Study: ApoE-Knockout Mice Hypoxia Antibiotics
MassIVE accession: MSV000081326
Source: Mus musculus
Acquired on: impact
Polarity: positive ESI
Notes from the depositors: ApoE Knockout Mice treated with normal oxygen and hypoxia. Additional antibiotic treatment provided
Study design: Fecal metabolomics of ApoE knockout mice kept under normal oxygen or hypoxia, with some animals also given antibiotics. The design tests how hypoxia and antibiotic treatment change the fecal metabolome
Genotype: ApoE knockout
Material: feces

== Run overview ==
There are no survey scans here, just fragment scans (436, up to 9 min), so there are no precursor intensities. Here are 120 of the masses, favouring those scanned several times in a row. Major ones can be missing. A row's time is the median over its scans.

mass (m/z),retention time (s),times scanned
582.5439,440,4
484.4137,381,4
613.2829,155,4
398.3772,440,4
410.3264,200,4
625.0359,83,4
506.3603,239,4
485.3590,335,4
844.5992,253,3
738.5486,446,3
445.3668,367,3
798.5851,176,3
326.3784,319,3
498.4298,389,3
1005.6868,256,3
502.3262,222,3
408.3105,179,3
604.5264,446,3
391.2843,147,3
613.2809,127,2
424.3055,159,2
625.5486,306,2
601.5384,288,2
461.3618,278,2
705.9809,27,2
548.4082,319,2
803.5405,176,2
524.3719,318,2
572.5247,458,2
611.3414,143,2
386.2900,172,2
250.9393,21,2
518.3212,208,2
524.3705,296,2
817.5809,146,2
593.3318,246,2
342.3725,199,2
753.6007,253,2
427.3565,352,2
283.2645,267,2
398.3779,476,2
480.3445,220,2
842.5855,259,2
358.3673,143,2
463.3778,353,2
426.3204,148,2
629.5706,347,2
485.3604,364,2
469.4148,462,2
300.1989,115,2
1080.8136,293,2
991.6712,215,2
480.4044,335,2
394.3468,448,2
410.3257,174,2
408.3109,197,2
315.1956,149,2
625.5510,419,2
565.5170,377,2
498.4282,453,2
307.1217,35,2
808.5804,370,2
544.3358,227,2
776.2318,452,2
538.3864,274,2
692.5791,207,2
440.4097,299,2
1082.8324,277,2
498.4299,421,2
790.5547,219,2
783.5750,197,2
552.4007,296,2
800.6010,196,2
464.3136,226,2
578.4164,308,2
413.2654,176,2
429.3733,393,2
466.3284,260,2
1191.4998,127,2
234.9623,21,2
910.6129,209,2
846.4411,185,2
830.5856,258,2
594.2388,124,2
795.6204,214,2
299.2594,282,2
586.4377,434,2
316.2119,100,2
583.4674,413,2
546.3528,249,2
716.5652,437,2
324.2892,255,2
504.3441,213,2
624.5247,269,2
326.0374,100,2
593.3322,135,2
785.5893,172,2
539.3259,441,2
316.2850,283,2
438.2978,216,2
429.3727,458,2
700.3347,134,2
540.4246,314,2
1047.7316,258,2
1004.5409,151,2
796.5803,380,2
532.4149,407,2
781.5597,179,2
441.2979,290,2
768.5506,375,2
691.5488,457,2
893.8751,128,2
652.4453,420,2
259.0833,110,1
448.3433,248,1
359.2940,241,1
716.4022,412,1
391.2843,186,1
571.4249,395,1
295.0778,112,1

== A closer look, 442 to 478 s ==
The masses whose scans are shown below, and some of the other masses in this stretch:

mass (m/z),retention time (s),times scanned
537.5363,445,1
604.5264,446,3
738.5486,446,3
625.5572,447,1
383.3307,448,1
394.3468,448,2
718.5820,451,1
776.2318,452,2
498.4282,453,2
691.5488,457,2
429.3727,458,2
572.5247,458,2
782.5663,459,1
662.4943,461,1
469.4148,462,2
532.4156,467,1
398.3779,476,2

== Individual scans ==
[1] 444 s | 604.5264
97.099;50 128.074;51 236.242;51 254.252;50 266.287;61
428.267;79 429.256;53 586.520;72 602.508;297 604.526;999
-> The ion is C36H71NNaO4+. This ion alone may not settle the call.

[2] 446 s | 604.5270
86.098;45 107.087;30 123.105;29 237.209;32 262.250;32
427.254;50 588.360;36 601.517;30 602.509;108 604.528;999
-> The ion is C36H71NNaO4+. This ion alone may not settle the call.

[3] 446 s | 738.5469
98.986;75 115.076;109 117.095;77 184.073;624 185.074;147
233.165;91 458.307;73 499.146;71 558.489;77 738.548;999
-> Ion formula probably C42H77NO7P+. A better scan would help confirm this.
Assigned peaks: 115.076: C6H11O2+; 184.073: C5H15NO4P+; 458.307: C24H45NO5P+; 558.489: C36H64NO3+; 738.548: precursor

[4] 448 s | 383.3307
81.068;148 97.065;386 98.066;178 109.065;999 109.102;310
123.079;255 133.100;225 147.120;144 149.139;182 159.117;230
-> Ion formula probably C27H43O+. Class: Steroids and steroid derivatives.
Assigned peaks: 97.065: C6H9O+; 109.065: C7H9O+; 109.102: C8H13+; 159.117: C12H15+

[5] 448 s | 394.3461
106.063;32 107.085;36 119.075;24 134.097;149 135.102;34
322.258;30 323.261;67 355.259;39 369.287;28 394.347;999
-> Tentatively DODPA, CC(C)(C)CC(C)(C)c1ccc(Nc2ccc(C(C)(C)CC(C)(C)C)cc2)cc1 (C28H43N, [M+H]+).
Ranked candidates for C28H43N [M+H]+: DODPA, CC(C)(C)CC(C)(C)c1ccc(Nc2ccc(C(C)(C)CC(C)(C)C)cc2)cc1, p=70%; CCC(C)CC(C)(C)c1ccc(Nc2ccc(C(C)(C)CC(C)(C)C)cc2)cc1, p=6%; other, p=24%
Assigned peaks: 107.085: C8H11+; 134.097: C9H12N+; 394.347: precursor

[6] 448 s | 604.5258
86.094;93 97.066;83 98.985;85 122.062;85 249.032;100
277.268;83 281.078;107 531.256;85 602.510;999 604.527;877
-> Ion formula probably C36H71NNaO4+. This ion alone may not settle the call.

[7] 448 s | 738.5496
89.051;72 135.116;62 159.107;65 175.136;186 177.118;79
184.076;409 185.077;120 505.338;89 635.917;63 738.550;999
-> Tentatively the lipid PC O-34:5 (C42H76NO7P, [M+H]+). A better scan would help confirm this.
Assigned peaks: 135.116: C10H15+; 184.076: C12H10NO+; 738.550: precursor

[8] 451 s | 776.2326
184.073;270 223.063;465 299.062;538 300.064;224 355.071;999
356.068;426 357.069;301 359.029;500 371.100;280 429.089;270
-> Reads as siloxane background ion.

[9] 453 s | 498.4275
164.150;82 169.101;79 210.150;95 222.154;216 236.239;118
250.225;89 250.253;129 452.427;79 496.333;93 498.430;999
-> Mass differences fit CH2O2 to 452.427.

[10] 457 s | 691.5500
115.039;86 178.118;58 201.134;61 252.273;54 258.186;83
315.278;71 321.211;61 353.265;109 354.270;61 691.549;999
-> Unknown.

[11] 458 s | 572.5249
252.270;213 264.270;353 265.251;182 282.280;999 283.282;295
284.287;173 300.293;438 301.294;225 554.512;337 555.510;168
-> Likely formula C34H69NO5 ([M+H]+, ion C34H70NO5+).
Assigned peaks: 252.270: C17H34N+; 264.270: C18H34N+; 265.251: C18H33O+; 282.280: C18H36NO+; 300.293: C18H38NO2+; 554.512: C34H68NO4+ (loss of H2O)

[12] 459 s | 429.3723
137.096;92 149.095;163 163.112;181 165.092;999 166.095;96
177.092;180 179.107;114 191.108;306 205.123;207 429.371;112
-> The ion is C29H49O2+. Class: Prenol lipids.
Ranked candidates: Cc1c(C)c2c(c(C)c1O)C=CC(C)(CCCC(C)CCCC(C)CCCC(C)C)O2 as [M+H]+, p=12%; Tocopherylquinone, CC1=C(C)C(=O)C(CCC(C)(O)CCCC(C)CCCC(C)CCCC(C)C)=C(C)C1=O as [M+H-H2O]+, p=9%; Cc1c(C)c2c(c(C)c1O)CCC(C)(CCCC(C)CCCC(C)CCCC(C)(C)O)O2 as [M+H-H2O]+, p=4%; 13-hydroxy-alpha-tocopherol, Cc1c(C)c2c(c(C)c1O)CCC(C)(CCCC(C)CCCC(C)CCCC(C)CO)O2 as [M+H-H2O]+, p=3%; other, p=72%
Assigned peaks: 137.096: C9H13O+; 149.095: C10H13O+; 163.112: C11H15O+; 165.092: C10H13O2+; 177.092: C11H13O2+; 179.107: C11H15O2+; 191.108: C12H15O2+; 205.123: C13H17O2+; 429.371: precursor

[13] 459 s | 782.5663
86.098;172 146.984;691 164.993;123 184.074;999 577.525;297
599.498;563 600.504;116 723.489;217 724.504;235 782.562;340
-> The ion is C42H82NNaO8P+. Class: Glycerophospholipids.
Assigned peaks: 86.098: C5H12N+; 164.993: C2H7NaO5P+; 577.525: C37H69O4+; 723.489: C39H73NaO8P+ (loss of C3H9N); 782.562: precursor

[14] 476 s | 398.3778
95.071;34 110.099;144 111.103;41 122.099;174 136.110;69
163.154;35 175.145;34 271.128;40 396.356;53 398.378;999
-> Ion formula probably C28H48N+.

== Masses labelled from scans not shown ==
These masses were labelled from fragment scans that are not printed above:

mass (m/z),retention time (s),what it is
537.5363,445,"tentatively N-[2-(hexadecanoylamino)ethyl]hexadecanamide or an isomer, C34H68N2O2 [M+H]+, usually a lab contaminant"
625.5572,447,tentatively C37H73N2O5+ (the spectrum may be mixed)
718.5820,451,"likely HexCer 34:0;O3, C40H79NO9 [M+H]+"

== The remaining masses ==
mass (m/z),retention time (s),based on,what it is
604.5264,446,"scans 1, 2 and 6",probably C36H71NNaO4+
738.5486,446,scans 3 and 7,"tentatively PC O-34:5, C42H76NO7P [M+H]+"
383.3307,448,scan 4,tentatively C27H43O+
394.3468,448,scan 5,"tentatively DODPA, C28H43N [M+H]+, usually a lab contaminant"
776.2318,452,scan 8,probably a siloxane background ion
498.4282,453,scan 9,unknown
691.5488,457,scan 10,unknown
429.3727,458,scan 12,C29H49O2+
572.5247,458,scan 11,probably C34H69NO5 [M+H]+
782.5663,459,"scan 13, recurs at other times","C42H82NNaO8P+ (perhaps background, or a peak's tail)"
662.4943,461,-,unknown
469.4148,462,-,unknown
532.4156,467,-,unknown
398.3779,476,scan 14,tentatively C28H48N+